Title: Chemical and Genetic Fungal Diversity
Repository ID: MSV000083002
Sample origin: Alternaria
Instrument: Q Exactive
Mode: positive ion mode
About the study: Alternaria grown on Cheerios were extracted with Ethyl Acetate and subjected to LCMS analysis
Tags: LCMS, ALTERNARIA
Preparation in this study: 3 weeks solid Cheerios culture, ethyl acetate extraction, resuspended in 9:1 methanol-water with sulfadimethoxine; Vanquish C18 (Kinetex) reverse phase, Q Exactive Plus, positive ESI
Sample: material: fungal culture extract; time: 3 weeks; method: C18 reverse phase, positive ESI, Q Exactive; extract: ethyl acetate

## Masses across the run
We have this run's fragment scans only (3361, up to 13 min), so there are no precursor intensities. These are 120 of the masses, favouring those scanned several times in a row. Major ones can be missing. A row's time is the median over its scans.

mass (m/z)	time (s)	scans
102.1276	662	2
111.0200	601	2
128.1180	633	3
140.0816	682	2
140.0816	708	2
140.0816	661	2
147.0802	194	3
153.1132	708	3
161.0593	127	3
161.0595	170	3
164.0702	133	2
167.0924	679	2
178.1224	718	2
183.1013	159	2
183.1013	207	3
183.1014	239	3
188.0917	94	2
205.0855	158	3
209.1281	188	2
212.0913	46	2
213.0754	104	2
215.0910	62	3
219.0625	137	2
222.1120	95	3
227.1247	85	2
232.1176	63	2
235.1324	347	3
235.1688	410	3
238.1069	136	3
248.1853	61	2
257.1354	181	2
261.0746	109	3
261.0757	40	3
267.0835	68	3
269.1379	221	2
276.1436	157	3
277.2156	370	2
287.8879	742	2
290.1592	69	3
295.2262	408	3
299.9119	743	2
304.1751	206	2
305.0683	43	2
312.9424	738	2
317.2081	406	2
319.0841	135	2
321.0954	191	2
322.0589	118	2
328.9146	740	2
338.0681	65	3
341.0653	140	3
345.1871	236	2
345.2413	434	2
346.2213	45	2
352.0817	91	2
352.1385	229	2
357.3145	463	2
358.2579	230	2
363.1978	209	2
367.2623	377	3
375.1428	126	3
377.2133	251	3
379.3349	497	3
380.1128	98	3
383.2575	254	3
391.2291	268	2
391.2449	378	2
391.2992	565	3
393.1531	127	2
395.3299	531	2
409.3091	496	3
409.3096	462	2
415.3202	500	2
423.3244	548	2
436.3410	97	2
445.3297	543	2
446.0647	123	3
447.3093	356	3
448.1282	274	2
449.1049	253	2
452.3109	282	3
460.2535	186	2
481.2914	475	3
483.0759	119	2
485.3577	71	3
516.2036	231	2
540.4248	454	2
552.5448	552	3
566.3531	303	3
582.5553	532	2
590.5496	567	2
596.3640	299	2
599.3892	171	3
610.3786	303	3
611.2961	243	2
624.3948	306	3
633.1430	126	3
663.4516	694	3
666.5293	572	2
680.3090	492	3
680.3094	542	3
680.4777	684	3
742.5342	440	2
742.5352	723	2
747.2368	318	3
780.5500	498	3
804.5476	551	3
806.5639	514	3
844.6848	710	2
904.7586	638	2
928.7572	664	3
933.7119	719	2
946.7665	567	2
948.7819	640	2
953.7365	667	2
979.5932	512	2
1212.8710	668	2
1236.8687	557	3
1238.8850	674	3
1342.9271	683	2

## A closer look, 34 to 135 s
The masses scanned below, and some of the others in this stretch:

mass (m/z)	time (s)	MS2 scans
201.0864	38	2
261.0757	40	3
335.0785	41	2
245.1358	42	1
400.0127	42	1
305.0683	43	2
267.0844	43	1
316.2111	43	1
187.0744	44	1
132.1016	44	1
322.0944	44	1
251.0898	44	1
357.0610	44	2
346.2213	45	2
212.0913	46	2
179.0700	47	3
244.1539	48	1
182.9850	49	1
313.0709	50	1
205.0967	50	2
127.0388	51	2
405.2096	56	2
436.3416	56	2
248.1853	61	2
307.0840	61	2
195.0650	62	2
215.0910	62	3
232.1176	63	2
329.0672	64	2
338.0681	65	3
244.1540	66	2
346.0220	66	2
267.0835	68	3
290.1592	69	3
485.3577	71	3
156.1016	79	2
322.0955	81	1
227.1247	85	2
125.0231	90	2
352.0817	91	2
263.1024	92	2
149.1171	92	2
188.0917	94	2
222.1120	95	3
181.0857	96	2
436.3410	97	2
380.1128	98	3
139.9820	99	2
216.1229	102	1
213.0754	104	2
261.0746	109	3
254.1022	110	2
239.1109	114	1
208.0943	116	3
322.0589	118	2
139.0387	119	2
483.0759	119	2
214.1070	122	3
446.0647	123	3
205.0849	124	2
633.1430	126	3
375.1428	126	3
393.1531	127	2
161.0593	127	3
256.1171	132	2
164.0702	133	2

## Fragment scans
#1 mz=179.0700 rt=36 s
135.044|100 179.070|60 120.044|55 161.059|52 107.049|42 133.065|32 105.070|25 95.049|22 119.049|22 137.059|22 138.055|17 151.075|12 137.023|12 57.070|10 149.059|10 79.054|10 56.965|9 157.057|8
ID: Ion C10H11O3+, likely [M+H]+ of C10H10O3; structure open. Confidence 0.86.
Peak assignments: 79.054 = C6H7+; 95.049 = C6H7O+; 105.070 = C8H9+; 107.049 = C7H7O+; 119.049 = C8H7O+; 133.065 = C9H9O+; 135.044 = C8H7O2+; 137.023 = C7H5O3+; 137.059 = C8H9O2+; 149.059 = C9H9O2+; 151.075 = C9H11O2+; 161.059 = C10H9O2+; 179.070 = C10H11O3+ (precursor)

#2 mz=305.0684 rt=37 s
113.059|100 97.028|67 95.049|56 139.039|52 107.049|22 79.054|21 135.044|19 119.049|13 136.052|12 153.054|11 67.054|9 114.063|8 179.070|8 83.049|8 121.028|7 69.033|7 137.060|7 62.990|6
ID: Ion C12H17O7S+, likely [M+H]+ of C12H16O7S; structure open. This ion alone may not settle the call. Confidence 0.75.
Peak assignments: 62.990 = CH3OS+; 67.054 = C5H7+; 69.033 = C4H5O+; 79.054 = C6H7+; 83.049 = C5H7O+; 95.049 = C6H7O+; 97.028 = C5H5O2+; 107.049 = C7H7O+; 113.059 = C6H9O2+; 119.049 = C8H7O+; 121.028 = C7H5O2+; 135.044 = C8H7O2+; 136.052 = C8H8O2+•; 137.060 = C8H9O2+; 139.039 = C7H7O3+; 153.054 = C8H9O3+; 179.070 = C10H11O3+

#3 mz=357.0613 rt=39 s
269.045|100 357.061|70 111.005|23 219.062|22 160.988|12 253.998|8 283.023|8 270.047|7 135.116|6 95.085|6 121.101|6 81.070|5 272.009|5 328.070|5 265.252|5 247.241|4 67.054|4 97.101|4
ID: Small ions: 135.116 C10H15+, 121.101 C9H13+, 95.085 C7H11+, 81.070 C6H9+.

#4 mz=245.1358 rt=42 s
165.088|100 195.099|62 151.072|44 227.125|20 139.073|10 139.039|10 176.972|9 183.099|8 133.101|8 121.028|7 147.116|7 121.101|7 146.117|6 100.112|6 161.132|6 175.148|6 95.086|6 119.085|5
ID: Ion formula probably C8H17N6O3+. Confidence 0.70.
Peak assignments: 165.088 = C6H9N6+; 183.099 = C6H11N6O+; 195.099 = C7H11N6O+; 227.125 = C8H15N6O2+

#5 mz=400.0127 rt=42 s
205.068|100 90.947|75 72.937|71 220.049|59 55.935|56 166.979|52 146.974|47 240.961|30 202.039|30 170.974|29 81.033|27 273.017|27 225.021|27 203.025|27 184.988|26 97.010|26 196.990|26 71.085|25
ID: Small ions: 81.033 C5H5O+, 71.085 C5H11+.

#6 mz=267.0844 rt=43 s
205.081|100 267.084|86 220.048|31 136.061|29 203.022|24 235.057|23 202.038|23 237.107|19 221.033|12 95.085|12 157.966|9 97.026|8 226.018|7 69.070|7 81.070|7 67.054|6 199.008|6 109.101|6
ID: Small ions: 136.061 C5H6N5+, 109.101 C8H13+, 95.085 C7H11+, 81.070 C6H9+, 69.070 C5H9+, 67.054 C5H7+.

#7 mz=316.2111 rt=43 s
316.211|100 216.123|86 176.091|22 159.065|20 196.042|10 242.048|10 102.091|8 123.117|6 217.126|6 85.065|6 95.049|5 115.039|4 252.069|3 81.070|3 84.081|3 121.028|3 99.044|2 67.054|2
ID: [M+H]+ of C16H29NO5; best candidate, uncertain: COC(=O)CCC(=O)OCCN1C(C)(C)CC(O)CC1(C)C. Confidence 0.63.
Peak assignments: 85.065 = C5H9O+; 95.049 = C6H7O+; 102.091 = C5H12NO+; 115.039 = C5H7O3+; 123.117 = C9H15+; 159.065 = C7H11O4+; 176.091 = C7H14NO4+; 216.123 = C10H18NO4+; 316.211 = C16H30NO5+ (precursor)
Ranked candidates for C16H29NO5 [M+H]+: COC(=O)CCC(=O)OCCN1C(C)(C)CC(O)CC1(C)C (0.63); C=C(CC(=O)OC)OOCCN1C(C)(C)CC(O)CC1(C)C (0.06); COC(=O)CCC(=O)OCCN1C(C)(C)CCC(O)C1(C)C (0.03); not listed (0.28)

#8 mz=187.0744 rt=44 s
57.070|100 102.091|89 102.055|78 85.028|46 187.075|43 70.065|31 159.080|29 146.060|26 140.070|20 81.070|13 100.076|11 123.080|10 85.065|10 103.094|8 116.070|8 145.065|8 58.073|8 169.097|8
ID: Precursor loses CO to 159.080. Small ions: 123.080 C8H11O+, 85.065 C5H9O+, 85.028 C4H5O2+, 81.070 C6H9+, 70.065 C4H8N+, 57.070 C4H9+.

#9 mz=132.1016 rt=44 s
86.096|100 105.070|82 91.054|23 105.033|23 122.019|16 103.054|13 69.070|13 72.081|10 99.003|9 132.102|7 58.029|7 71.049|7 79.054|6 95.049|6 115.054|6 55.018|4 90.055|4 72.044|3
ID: Ion C6H14NO2+, likely [M+H]+ of C6H13NO2; structure open.

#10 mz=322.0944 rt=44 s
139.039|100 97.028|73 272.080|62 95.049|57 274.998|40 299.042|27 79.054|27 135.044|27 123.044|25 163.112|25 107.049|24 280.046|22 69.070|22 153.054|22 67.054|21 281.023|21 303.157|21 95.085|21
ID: Elutes with scan 2, and together they fit one molecule, C12H16O7S, as [M+H]+ there and [M+NH4]+ here. That would make the ion C12H20NO7S+.
Peak assignments: 67.054 = C5H7+; 69.070 = C5H9+; 79.054 = C6H7+; 95.049 = C6H7O+; 95.085 = C7H11+; 97.028 = C5H5O2+; 107.049 = C7H7O+; 123.044 = C7H7O2+; 135.044 = C8H7O2+; 139.039 = C7H7O3+; 153.054 = C8H9O3+; 163.112 = C11H15O+; 272.080 = C8H18NO7S+

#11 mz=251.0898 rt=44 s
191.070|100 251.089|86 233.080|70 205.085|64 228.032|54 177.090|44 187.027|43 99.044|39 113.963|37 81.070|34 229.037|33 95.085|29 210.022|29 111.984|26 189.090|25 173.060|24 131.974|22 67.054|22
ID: Precursor loses H2O to 233.080, CH2O2 to 205.085, C2H4O2 to 191.070, C2H2O3 to 177.090. Small ions: 99.044 C5H7O2+, 95.085 C7H11+, 81.070 C6H9+, 67.054 C5H7+.

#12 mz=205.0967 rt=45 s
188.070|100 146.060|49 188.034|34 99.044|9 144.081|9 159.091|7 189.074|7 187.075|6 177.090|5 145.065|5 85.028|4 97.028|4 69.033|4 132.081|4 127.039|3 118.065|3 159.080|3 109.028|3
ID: [M+H]+ of C11H12N2O2, probably Tryptophan, NC(Cc1c[nH]c2ccccc12)C(=O)O. Confidence 0.86. Likely class: Indoles and derivatives.
Peak assignments: 85.028 = C4H5O2+; 99.044 = C5H7O2+; 144.081 = C10H10N+; 145.065 = C10H9O+; 146.060 = C9H8NO+; 159.091 = C10H11N2+ tryptophan immonium; 188.070 = C11H10NO2+
Ranked candidates for C11H12N2O2 [M+H]+: Tryptophan, NC(Cc1c[nH]c2ccccc12)C(=O)O (0.86); not listed (0.14)

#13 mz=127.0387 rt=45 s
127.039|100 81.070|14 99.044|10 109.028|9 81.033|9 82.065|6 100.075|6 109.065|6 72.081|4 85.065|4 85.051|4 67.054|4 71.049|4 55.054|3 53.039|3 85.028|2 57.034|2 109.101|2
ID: Precursor loses H2O to 109.028, CO to 99.044, CH2O2 to 81.033, C2H2O3 to 53.039. Small ions: 109.028 C6H5O2+, 99.044 C5H7O2+, 85.028 C4H5O2+, 81.033 C5H5O+, 71.049 C4H7O+, 67.054 C5H7+, 57.034 C3H5O+, 55.054 C4H7+, 53.039 C4H5+.

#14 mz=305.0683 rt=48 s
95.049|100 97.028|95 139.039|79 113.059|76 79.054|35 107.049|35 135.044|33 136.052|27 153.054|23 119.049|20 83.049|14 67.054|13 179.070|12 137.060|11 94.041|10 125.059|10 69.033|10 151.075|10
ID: Ion C12H17O7S+, likely [M+H]+ of C12H16O7S; structure open. This ion alone may not settle the call. Confidence 0.74.
Peak assignments: 67.054 = C5H7+; 69.033 = C4H5O+; 79.054 = C6H7+; 83.049 = C5H7O+; 94.041 = C6H6O+•; 95.049 = C6H7O+; 97.028 = C5H5O2+; 107.049 = C7H7O+; 113.059 = C6H9O2+; 119.049 = C8H7O+; 125.059 = C7H9O2+; 135.044 = C8H7O2+; 136.052 = C8H8O2+•; 137.060 = C8H9O2+; 139.039 = C7H7O3+; 151.075 = C9H11O2+; 153.054 = C8H9O3+; 179.070 = C10H11O3+

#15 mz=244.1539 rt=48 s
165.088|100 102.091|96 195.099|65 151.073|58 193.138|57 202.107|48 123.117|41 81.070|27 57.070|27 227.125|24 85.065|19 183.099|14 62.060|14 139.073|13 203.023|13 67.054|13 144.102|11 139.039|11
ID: Composition C12H22NO4+; not identified further. A better scan would help confirm this.

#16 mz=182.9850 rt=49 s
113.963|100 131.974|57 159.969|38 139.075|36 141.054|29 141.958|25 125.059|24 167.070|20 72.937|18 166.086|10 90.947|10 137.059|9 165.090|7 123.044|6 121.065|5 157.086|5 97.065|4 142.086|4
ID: Likely iron adduct ion: FeC5H7N2O2+. Confidence 0.94.

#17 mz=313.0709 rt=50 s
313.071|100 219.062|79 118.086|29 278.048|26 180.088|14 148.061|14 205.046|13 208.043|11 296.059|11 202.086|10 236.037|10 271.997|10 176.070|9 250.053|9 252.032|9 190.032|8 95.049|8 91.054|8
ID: Ion C12H18NaO6S+, likely [M+Na]+ of C12H18O6S; structure open.

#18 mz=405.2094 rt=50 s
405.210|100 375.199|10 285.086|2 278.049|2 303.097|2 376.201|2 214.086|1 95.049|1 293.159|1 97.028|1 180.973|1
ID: Precursor loses CH2O to 375.199. Small ions: 97.028 C5H5O2+, 95.049 C6H7O+.

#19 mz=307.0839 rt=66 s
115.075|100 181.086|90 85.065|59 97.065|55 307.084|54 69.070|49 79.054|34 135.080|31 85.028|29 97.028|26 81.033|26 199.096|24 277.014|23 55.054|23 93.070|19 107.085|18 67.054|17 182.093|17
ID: Composition C12H19O7S+; not identified further. This ion alone may not settle the call. Confidence 0.91.
Peak assignments: 55.054 = C4H7+; 67.054 = C5H7+; 69.070 = C5H9+; 79.054 = C6H7+; 81.033 = C5H5O+; 85.028 = C4H5O2+; 85.065 = C5H9O+; 93.070 = C7H9+; 97.028 = C5H5O2+; 97.065 = C6H9O+; 107.085 = C8H11+; 115.075 = C6H11O2+; 135.080 = C9H11O+; 181.086 = C10H13O3+; 182.093 = C10H14O3+•; 199.096 = C10H15O4+; 307.084 = C12H19O7S+ (precursor)

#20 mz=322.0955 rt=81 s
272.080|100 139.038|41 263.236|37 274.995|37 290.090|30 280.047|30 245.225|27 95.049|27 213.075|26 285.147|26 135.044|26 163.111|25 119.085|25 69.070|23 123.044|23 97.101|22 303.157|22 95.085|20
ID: Small ions: 163.111 C11H15O+, 139.038 C7H7O3+, 123.044 C7H7O2+, 119.085 C9H11+, 97.101 C7H13+, 95.085 C7H11+, 95.049 C6H7O+, 69.070 C5H9+.

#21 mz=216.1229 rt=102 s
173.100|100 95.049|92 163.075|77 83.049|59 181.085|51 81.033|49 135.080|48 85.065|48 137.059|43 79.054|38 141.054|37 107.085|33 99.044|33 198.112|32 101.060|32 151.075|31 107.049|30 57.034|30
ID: Composition C10H18NO4+; not identified further. Confidence 1.00.
Peak assignments: 57.034 = C3H5O+; 79.054 = C6H7+; 81.033 = C5H5O+; 83.049 = C5H7O+; 85.065 = C5H9O+; 95.049 = C6H7O+; 99.044 = C5H7O2+; 101.060 = C5H9O2+; 107.049 = C7H7O+; 107.085 = C8H11+; 135.080 = C9H11O+; 137.059 = C8H9O2+; 141.054 = C7H9O3+; 151.075 = C9H11O2+; 163.075 = C10H11O2+; 181.085 = C10H13O3+; 198.112 = C10H16NO3+

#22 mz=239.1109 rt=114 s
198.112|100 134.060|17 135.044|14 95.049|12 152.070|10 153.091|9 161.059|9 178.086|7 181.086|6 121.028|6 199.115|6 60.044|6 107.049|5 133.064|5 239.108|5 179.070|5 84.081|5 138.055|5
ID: Composition C12H16NO4+; not identified further. What was isolated is the M+1 isotope of that ion. Confidence 0.96.

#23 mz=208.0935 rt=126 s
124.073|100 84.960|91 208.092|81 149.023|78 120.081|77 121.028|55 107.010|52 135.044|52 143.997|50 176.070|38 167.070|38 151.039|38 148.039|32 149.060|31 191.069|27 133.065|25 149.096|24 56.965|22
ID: Ion formula probably C9H15NNaO3+. This ion alone may not settle the call. Confidence 0.75.
Peak assignments: 107.010 = C4H4NaO2+; 120.081 = C8H10N+; 121.028 = C7H5O2+; 124.073 = C5H11NNaO+; 133.065 = C9H9O+; 135.044 = C8H7O2+; 149.060 = C9H9O2+; 167.070 = C9H11O3+; 208.092 = C9H15NNaO3+ (precursor)

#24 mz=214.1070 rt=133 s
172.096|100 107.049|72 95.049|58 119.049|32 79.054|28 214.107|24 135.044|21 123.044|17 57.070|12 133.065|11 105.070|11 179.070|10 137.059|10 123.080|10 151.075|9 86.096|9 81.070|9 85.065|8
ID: Composition C10H16NO4+; not identified further. Confidence 1.00.
Peak assignments: 57.070 = C4H9+; 79.054 = C6H7+; 81.070 = C6H9+; 85.065 = C5H9O+; 95.049 = C6H7O+; 105.070 = C8H9+; 107.049 = C7H7O+; 119.049 = C8H7O+; 123.044 = C7H7O2+; 123.080 = C8H11O+; 133.065 = C9H9O+; 135.044 = C8H7O2+; 137.059 = C8H9O2+; 151.075 = C9H11O2+; 172.096 = C8H14NO3+; 179.070 = C10H11O3+; 214.107 = C10H16NO4+ (precursor)

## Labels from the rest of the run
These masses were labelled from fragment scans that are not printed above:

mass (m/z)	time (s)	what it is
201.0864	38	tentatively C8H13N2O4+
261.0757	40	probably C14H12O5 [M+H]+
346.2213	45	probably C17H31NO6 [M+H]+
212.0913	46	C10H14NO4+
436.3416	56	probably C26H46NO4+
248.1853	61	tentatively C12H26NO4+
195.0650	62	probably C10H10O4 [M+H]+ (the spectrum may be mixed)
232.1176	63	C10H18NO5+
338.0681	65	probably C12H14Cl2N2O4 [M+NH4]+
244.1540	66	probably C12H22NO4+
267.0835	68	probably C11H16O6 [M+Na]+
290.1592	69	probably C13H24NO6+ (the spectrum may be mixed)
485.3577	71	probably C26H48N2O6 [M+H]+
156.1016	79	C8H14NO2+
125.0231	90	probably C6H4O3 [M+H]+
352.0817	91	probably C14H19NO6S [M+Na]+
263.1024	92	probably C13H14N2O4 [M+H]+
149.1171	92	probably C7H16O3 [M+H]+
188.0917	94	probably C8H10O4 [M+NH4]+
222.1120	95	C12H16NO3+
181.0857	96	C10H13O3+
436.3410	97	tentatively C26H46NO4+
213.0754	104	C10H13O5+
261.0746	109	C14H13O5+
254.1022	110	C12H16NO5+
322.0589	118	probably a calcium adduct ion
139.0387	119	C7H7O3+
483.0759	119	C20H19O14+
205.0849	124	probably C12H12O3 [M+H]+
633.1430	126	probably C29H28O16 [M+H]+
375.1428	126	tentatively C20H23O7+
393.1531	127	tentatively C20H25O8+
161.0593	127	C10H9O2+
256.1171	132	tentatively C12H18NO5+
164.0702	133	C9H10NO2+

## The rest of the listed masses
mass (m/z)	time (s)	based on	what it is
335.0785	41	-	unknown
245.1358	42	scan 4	tentatively C8H17N6O3+
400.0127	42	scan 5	unknown
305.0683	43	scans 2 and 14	probably C12H16O7S [M+H]+
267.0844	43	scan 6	unknown
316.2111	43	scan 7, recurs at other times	tentatively COC(=O)CCC(=O)OCCN1C(C)(C)CC(O)CC1(C)C, C16H29NO5 [M+H]+, usually a lab contaminant (perhaps background, or a peak's tail)
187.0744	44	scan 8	unknown
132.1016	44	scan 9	probably C6H13NO2 [M+H]+
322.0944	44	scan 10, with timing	probably [M+NH4]+ of the molecule that gives 305.0683 (C12H16O7S)
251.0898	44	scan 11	unknown
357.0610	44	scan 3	unknown
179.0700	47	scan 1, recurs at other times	probably C10H10O3 [M+H]+ (perhaps background, or a peak's tail)
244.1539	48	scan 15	probably C12H22NO4+
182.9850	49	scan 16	probably an iron adduct ion
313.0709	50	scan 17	probably C12H18O6S [M+Na]+
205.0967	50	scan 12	likely Tryptophan, C11H12N2O2 [M+H]+
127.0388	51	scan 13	unknown
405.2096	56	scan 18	unknown
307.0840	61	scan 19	probably C12H19O7S+
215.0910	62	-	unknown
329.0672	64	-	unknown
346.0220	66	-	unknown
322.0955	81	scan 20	unknown
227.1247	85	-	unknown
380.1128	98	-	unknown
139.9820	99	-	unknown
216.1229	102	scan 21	C10H18NO4+
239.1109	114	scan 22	perhaps an isotope peak of C12H16NO4+
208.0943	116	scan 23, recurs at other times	tentatively C9H15NNaO3+ (perhaps background, or a peak's tail)
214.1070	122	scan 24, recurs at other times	C10H16NO4+ (perhaps background, or a peak's tail)
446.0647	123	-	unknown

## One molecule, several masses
- At 43 s, 2 masses probably come from one molecule, C12H16O7S: 305.0683 [M+H]+ and 322.0944 [M+NH4]+.